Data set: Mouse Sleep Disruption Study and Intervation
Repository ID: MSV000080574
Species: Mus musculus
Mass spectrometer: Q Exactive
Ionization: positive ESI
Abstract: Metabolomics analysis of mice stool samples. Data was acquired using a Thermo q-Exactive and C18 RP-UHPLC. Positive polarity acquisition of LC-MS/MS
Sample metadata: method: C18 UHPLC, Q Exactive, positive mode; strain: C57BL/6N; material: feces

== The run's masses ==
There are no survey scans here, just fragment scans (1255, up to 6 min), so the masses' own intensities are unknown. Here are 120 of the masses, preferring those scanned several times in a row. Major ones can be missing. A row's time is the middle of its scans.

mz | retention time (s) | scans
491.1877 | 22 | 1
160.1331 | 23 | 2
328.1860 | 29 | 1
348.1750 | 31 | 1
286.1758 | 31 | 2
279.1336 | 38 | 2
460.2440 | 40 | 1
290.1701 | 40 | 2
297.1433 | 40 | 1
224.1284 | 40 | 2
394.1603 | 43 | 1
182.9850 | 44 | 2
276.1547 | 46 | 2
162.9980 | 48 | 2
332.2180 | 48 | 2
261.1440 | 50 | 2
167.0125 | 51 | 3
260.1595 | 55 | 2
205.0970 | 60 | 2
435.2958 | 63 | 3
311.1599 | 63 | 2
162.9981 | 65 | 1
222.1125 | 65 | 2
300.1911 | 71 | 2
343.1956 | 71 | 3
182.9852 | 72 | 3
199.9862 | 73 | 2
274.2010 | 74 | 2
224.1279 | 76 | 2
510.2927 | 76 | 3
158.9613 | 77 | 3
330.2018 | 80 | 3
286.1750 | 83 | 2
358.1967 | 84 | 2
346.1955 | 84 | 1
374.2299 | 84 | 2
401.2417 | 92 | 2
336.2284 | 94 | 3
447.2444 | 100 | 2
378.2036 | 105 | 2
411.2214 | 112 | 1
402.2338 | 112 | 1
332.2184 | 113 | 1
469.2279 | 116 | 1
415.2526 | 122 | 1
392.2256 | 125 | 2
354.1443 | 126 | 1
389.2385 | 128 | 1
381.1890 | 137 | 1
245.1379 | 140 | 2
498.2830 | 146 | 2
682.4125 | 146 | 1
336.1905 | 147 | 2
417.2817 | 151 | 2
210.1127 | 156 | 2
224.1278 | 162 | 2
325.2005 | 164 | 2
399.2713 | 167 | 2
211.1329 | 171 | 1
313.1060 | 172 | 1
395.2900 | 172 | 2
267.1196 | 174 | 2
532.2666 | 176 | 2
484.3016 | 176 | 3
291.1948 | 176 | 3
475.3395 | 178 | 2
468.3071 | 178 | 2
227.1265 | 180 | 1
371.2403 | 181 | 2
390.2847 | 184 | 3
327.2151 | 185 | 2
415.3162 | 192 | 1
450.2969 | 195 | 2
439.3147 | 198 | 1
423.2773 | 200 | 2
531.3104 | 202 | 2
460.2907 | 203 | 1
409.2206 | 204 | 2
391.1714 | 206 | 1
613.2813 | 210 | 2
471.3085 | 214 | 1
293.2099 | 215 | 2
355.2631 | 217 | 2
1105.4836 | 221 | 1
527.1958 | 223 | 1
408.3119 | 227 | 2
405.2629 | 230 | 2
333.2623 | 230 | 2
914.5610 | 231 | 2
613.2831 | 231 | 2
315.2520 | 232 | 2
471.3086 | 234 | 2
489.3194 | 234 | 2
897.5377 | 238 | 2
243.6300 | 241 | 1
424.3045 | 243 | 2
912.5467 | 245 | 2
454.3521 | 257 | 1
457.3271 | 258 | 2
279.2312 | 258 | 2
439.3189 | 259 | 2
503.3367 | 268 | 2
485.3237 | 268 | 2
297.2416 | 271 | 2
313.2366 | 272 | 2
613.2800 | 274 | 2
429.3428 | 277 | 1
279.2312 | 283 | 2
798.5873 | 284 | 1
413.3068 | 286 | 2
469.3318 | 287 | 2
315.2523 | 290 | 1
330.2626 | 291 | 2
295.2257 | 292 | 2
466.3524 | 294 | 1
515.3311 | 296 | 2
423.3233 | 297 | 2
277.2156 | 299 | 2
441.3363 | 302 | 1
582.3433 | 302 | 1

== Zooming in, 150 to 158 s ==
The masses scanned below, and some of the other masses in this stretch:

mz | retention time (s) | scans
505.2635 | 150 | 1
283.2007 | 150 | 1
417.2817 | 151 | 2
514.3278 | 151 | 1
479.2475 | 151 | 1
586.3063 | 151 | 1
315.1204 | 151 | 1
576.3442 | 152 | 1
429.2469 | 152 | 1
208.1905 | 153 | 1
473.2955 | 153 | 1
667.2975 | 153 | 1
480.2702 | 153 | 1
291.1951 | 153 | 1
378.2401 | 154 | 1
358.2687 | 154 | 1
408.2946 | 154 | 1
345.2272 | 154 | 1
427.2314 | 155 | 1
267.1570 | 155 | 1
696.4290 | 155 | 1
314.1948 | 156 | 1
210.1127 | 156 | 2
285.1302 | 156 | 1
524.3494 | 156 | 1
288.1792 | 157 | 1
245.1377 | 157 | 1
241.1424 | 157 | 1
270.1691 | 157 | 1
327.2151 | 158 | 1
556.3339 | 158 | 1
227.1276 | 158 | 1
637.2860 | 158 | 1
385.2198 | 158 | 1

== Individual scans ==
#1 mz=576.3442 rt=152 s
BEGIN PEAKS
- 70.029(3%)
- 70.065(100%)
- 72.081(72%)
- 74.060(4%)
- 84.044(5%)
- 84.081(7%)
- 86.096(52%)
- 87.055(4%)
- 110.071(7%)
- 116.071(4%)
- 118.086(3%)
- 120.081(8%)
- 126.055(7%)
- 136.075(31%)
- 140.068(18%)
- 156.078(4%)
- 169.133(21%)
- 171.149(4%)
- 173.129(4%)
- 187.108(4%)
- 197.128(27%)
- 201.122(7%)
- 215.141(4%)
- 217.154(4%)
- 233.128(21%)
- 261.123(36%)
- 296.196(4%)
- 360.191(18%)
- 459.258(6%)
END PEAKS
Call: By mass alone: 126.055 C6H8NO2+, 120.081 C8H10N+, 86.096 C5H12N+, 84.081 C5H10N+, 84.044 C4H6NO+, 72.081 C4H10N+, 70.065 C4H8N+.

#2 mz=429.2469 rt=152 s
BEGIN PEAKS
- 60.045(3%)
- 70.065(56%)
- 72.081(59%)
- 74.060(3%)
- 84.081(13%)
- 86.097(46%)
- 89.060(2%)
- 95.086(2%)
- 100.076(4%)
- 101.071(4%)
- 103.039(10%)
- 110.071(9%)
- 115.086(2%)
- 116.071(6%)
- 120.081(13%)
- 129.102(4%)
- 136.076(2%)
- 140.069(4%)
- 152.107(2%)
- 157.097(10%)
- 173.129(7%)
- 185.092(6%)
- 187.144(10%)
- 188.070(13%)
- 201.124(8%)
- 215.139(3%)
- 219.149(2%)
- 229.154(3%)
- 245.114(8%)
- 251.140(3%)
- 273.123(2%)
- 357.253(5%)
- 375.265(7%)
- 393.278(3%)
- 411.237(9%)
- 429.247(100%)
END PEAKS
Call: Neutral losses: H2O to 411.237. By mass alone: 129.102 C6H13N2O+, 120.081 C8H10N+, 116.071 C5H10NO2+, 103.039 C4H7O3+, 101.071 C4H9N2O+, 86.097 C5H12N+, 84.081 C5H10N+, 74.060 C3H8NO+, 72.081 C4H10N+, 70.065 C4H8N+.

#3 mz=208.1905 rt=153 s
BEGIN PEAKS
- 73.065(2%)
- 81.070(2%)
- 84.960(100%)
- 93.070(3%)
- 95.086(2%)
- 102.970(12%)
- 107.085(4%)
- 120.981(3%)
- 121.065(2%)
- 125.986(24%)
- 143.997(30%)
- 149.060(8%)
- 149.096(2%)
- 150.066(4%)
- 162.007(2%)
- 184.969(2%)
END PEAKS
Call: Tentative composition C10H26NO3+. This spectrum alone may not be enough to confirm it. Much of the strong signal is not assigned to this ion.

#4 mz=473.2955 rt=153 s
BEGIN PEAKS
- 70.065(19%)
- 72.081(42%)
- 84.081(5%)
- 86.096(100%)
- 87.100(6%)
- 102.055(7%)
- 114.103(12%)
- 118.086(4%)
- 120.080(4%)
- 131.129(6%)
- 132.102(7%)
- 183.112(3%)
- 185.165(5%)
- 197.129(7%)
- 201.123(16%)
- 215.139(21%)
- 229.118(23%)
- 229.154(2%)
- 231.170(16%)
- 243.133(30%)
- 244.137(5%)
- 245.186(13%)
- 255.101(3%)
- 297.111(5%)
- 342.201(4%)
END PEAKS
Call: C22H41N4O7+; most likely C22H40N4O7 as [M+H]+. No structure assigned.
Peaks: 245.186 C12H25N2O3+; 243.133 C11H19N2O4+; 231.170 C11H23N2O3+; 229.118 C10H17N2O4+; 215.139 C10H19N2O3+; 201.123 C9H17N2O3+; 197.129 C10H17N2O2+; 185.165 C10H21N2O+; 132.102 C6H14NO2+; 131.129 C5H15N4+; 120.080 C8H10N+; 114.103 C5H12N3+; 102.055 C4H8NO2+; 86.096 C5H12N+; 84.081 C5H10N+; 72.081 C4H10N+; 70.065 C4H8N+

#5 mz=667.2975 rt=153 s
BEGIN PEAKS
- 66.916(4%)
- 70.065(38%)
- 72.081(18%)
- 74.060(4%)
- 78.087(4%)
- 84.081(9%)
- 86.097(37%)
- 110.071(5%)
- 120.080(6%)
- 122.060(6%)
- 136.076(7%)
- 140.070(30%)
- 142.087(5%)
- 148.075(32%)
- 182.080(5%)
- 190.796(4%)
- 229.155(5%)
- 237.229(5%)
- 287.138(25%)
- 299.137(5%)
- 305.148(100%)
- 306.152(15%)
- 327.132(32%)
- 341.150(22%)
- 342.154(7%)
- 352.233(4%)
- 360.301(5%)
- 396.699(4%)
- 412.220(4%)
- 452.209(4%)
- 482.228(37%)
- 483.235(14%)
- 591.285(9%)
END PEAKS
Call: Tentative composition C34H43N4O10+.
Peaks: 482.228 C26H32N3O6+; 352.233 C16H34NO7+; 341.150 C19H21N2O4+; 305.148 C16H21N2O4+; 287.138 C16H19N2O3+; 229.155 C11H21N2O3+; 182.080 C9H12NO3+; 148.075 C9H10NO+; 142.087 C7H12NO2+; 140.070 C7H10NO2+; 136.076 C8H10NO+; 122.060 C7H8NO+; 120.080 C8H10N+; 110.071 C5H8N3+; 86.097 C5H12N+; 84.081 C5H10N+; 74.060 C3H8NO+; 72.081 C4H10N+; 70.065 C4H8N+

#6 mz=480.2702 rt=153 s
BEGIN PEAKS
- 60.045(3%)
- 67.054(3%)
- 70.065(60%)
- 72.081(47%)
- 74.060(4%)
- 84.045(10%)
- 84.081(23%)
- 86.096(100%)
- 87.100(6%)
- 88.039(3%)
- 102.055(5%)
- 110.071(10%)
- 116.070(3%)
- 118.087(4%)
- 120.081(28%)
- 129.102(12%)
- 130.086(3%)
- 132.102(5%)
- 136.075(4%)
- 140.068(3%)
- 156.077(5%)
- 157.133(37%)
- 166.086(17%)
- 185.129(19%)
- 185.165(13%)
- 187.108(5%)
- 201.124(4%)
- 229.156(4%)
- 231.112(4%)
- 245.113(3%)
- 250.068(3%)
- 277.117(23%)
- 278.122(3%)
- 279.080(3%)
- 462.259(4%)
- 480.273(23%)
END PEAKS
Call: Tentative formulas, best first: C24H38N3O7+, score 0.37. By mass alone: 120.081 C8H10N+, 102.055 C4H8NO2+, 86.096 C5H12N+, 84.081 C5H10N+, 84.045 C4H6NO+, 72.081 C4H10N+, 70.065 C4H8N+.

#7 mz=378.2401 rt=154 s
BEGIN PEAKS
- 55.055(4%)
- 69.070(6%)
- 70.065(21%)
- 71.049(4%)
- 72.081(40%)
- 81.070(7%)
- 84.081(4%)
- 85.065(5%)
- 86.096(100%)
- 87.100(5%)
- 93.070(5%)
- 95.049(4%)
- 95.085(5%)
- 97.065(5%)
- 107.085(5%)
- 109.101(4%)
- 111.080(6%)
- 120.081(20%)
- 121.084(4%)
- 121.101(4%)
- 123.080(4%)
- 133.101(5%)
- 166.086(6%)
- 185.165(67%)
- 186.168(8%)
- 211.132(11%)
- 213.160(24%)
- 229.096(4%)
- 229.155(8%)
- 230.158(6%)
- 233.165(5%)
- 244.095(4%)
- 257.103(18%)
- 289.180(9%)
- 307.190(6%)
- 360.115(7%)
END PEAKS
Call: Tentatively Ile-Val-Phe, CCC(C)C(N)C(=O)NC(C(=O)NC(Cc1ccccc1)C(=O)O)C(C)C or a related isomer (C20H31N3O4, [M+H]+). Likely class: Polypeptides.
Chance of each structure for C20H31N3O4 [M+H]+: 0.44 Ile-Val-Phe, CCC(C)C(N)C(=O)NC(C(=O)NC(Cc1ccccc1)C(=O)O)C(C)C; 0.04 Leu-Val-Phe, CC(C)CC(N)C(=O)NC(C(=O)NC(Cc1ccccc1)C(=O)O)C(C)C; 0.03 Val-Ile-Phe, CCC(C)C(NC(=O)C(N)C(C)C)C(=O)NC(Cc1ccccc1)C(=O)O; 0.49 none of these
Peaks: 307.190 C18H27O4+ (loss of C2H5N3); 289.180 C18H25O3+ (loss of C2H7N3O); 233.165 C14H21N2O+; 229.155 C11H21N2O3+; 213.160 C11H21N2O2+; 211.132 C12H19O3+; 185.165 C10H21N2O+; 166.086 C9H12NO2+; 133.101 C10H13+; 123.080 C8H11O+; 120.081 C8H10N+; 111.080 C7H11O+; 107.085 C8H11+; 97.065 C6H9O+; 95.085 C7H11+; 95.049 C6H7O+; 93.070 C7H9+; 86.096 C5H12N+; 85.065 C5H9O+; 81.070 C6H9+; 72.081 C4H10N+; 71.049 C4H7O+; 70.065 C4H8N+; 69.070 C5H9+

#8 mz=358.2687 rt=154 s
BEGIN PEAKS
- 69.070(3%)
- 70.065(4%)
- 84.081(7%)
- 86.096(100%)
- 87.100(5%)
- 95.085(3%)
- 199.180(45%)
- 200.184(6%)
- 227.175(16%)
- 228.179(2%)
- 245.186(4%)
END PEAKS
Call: C18H36N3O4+; most likely C18H35N3O4 as [M+H]+. No structure assigned.
Chance of each structure for C18H35N3O4 [M+H]+: 0.15 Leu-leu-leu, CC(C)CC(N)C(=O)NC(CC(C)C)C(=O)NC(CC(C)C)C(=O)O; 0.04 Ile-Ile-Ile, CCC(C)C(N)C(=O)NC(C(=O)NC(C(=O)O)C(C)CC)C(C)CC; 0.81 none of these
Peaks: 245.186 C12H25N2O3+; 227.175 C12H23N2O2+; 199.180 C11H23N2O+; 86.096 C5H12N+; 84.081 C5H10N+

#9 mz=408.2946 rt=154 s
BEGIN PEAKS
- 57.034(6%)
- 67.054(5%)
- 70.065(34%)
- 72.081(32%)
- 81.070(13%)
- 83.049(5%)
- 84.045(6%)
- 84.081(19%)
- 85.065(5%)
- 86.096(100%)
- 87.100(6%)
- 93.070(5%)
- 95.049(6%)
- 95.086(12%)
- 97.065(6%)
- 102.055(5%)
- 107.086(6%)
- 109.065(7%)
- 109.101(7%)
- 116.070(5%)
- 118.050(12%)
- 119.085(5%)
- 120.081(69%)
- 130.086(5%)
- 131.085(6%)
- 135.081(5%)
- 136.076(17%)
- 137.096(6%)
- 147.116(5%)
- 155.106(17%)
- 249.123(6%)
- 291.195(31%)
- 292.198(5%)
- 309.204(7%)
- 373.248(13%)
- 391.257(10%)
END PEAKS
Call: Tentative formulas, best first: C20H42NO7+, score 0.61. If C20H42NO7+: fragment formulas: 309.204 C18H29O4+, 291.195 C18H27O3+, 155.106 C9H15O2+, 147.116 C11H15+, 137.096 C9H13O+, 135.081 C9H11O+, 131.085 C10H11+, 119.085 C9H11+, 109.101 C8H13+, 109.065 C7H9O+, 107.086 C8H11+, 97.065 C6H9O+, 95.086 C7H11+, 95.049 C6H7O+, 93.070 C7H9+, 85.065 C5H9O+, 83.049 C5H7O+, 81.070 C6H9+, 67.054 C5H7+, 57.034 C3H5O+.

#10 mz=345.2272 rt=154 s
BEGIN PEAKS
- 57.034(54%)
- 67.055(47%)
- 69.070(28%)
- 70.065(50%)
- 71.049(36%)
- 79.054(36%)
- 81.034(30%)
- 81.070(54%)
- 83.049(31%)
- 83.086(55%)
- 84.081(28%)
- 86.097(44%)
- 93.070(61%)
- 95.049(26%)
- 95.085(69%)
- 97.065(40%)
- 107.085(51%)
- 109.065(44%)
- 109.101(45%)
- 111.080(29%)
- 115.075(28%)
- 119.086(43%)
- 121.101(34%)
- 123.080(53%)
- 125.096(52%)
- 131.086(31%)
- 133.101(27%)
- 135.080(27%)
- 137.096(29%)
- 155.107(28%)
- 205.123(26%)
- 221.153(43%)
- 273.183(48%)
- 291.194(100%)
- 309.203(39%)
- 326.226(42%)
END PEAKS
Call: Neutral losses: 3 H2O to 291.194. By mass alone: 133.101 C10H13+, 131.086 C10H11+, 119.086 C9H11+, 109.101 C8H13+, 107.085 C8H11+, 95.085 C7H11+, 93.070 C7H9+, 86.097 C5H12N+, 84.081 C5H10N+, 83.086 C6H11+, 81.070 C6H9+, 79.054 C6H7+, 71.049 C4H7O+, 70.065 C4H8N+, 69.070 C5H9+, 67.055 C5H7+, 57.034 C3H5O+.

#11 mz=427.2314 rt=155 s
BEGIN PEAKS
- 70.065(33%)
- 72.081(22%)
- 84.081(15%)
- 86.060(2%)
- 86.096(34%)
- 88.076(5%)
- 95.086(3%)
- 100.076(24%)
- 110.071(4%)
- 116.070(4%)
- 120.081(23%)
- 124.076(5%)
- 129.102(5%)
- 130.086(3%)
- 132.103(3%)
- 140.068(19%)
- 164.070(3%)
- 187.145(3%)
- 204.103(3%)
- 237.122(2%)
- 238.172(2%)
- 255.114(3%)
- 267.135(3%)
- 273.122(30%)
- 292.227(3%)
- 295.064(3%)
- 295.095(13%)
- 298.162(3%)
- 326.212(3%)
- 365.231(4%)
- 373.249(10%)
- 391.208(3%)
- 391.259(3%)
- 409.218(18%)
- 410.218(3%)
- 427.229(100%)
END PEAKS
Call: Tentative formulas, best first: C21H32N4NaO4+, score 0.09. By mass alone: 129.102 C6H13N2O+, 120.081 C8H10N+, 116.070 C5H10NO2+, 95.086 C7H11+, 88.076 C4H10NO+, 86.096 C5H12N+, 86.060 C4H8NO+, 84.081 C5H10N+, 72.081 C4H10N+, 70.065 C4H8N+.

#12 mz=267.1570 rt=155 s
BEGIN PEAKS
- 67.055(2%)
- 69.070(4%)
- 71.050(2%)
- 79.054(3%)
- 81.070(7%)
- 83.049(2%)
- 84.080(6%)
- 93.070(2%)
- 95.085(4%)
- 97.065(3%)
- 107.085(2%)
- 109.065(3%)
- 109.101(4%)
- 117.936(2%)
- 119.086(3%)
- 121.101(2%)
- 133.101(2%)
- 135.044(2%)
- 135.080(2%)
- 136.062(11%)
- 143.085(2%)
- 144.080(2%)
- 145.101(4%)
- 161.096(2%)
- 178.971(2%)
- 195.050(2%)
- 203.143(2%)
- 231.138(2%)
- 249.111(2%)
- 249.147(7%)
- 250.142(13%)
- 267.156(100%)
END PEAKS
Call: Neutral losses: H2O to 249.147. By mass alone: 145.101 C11H13+, 144.080 C10H10N+, 109.101 C8H13+, 107.085 C8H11+, 95.085 C7H11+, 93.070 C7H9+, 84.080 C5H10N+, 81.070 C6H9+, 71.050 C4H7O+, 69.070 C5H9+, 67.055 C5H7+.

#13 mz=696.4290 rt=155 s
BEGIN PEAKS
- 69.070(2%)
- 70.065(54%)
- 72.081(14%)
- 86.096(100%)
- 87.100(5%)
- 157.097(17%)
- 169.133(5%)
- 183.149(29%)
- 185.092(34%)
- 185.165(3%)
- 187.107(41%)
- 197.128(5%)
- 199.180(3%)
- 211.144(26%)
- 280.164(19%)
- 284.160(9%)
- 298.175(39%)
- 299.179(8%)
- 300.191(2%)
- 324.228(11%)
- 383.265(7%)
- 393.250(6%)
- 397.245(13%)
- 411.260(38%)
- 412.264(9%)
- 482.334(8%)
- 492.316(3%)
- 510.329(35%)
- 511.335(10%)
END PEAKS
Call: C33H58N7O9+; most likely C33H57N7O9 as [M+H]+. No structure assigned. Likely class: Polypeptides.
Peaks: 510.329 C25H44N5O6+; 324.228 C17H30N3O3+; 298.175 C14H24N3O4+; 280.164 C14H22N3O3+; 211.144 C11H19N2O2+; 197.128 C10H17N2O2+; 187.107 C8H15N2O3+; 185.092 C8H13N2O3+; 183.149 C10H19N2O+; 169.133 C9H17N2O+; 157.097 C7H13N2O2+; 86.096 C5H12N+; 72.081 C4H10N+; 70.065 C4H8N+

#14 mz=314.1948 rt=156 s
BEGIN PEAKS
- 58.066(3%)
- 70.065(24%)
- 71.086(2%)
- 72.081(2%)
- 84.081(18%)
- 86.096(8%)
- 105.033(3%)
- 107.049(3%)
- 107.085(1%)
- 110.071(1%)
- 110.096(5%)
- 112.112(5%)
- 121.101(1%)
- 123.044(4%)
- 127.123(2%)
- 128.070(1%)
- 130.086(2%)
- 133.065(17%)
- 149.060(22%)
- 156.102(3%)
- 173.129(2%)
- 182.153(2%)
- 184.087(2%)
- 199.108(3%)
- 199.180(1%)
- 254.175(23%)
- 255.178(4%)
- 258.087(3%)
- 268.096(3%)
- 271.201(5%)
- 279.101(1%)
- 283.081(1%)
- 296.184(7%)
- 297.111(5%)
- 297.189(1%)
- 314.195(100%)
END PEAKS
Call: Formula C16H27NO5 ([M+H]+), rings plus double bonds: 4. No structure assigned.
Peaks: 314.195 precursor; 296.184 C16H26NO4+ (loss of H2O); 254.175 C14H24NO3+ (loss of C2H4O2); 182.153 C11H20NO+; 156.102 C8H14NO2+; 149.060 C9H9O2+; 133.065 C9H9O+; 130.086 C6H12NO2+; 128.070 C6H10NO2+; 123.044 C7H7O2+; 112.112 C7H14N+; 110.096 C7H12N+; 107.085 C8H11+; 107.049 C7H7O+; 105.033 C7H5O+; 86.096 C5H12N+; 84.081 C5H10N+; 72.081 C4H10N+; 71.086 C5H11+; 70.065 C4H8N+; 58.066 C3H8N+

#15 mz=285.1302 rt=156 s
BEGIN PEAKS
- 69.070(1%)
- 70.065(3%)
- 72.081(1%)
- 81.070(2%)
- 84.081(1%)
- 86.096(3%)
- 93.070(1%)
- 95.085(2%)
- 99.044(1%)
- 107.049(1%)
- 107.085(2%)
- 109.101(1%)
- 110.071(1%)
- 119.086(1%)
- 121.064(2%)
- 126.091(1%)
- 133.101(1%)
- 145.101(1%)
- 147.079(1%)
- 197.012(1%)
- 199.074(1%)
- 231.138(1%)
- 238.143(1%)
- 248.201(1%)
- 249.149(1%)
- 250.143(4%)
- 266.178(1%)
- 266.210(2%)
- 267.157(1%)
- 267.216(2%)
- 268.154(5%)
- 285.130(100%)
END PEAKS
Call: By mass alone: 145.101 C11H13+, 133.101 C10H13+, 119.086 C9H11+, 109.101 C8H13+, 107.085 C8H11+, 95.085 C7H11+, 93.070 C7H9+, 86.096 C5H12N+, 84.081 C5H10N+, 81.070 C6H9+, 72.081 C4H10N+, 70.065 C4H8N+, 69.070 C5H9+.

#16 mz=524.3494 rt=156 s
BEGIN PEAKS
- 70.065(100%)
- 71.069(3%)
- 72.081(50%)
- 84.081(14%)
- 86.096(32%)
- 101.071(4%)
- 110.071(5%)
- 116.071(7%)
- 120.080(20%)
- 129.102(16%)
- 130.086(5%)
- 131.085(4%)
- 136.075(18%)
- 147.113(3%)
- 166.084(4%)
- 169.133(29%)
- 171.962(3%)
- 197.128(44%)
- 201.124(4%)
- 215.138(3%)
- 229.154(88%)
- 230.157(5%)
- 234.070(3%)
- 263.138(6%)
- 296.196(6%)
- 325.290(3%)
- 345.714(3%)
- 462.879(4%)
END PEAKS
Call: By mass alone: 120.080 C8H10N+, 116.071 C5H10NO2+, 86.096 C5H12N+, 84.081 C5H10N+, 72.081 C4H10N+, 70.065 C4H8N+.

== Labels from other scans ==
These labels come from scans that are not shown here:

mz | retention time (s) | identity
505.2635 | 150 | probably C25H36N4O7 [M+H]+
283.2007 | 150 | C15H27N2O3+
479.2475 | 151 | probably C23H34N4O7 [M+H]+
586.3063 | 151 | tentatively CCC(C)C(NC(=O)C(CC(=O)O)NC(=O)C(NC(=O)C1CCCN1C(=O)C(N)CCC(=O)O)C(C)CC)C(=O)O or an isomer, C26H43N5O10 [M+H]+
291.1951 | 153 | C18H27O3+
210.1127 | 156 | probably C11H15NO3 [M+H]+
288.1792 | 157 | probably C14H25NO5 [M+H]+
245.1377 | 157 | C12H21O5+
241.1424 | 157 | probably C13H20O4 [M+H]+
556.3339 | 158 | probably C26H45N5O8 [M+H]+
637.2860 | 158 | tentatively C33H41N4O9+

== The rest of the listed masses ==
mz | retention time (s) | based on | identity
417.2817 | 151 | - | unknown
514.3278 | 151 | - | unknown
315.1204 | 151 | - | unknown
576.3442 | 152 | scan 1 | unknown
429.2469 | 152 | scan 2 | unknown
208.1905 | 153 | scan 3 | tentatively C10H26NO3+ (the spectrum may be mixed)
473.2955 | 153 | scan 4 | probably C22H40N4O7 [M+H]+
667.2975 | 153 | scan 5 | tentatively C34H43N4O10+
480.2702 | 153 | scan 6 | unknown
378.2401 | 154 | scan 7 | tentatively Ile-Val-Phe or an isomer, C20H31N3O4 [M+H]+
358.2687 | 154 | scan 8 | probably C18H35N3O4 [M+H]+
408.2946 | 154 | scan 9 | unknown
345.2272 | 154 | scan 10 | unknown
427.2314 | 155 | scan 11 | unknown
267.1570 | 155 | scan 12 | unknown
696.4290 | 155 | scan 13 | probably C33H57N7O9 [M+H]+
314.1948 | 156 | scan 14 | probably C16H27NO5 [M+H]+
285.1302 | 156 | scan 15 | unknown
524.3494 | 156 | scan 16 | unknown
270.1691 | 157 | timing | probably [M+H-H2O]+ of the molecule that gives 288.1792 (C14H25NO5)
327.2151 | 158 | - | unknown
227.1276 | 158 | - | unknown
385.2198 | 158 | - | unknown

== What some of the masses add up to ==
- At 157 s, 2 masses probably come from one molecule, C14H25NO5: 288.1792 [M+H]+ and 270.1691 [M+H-H2O]+.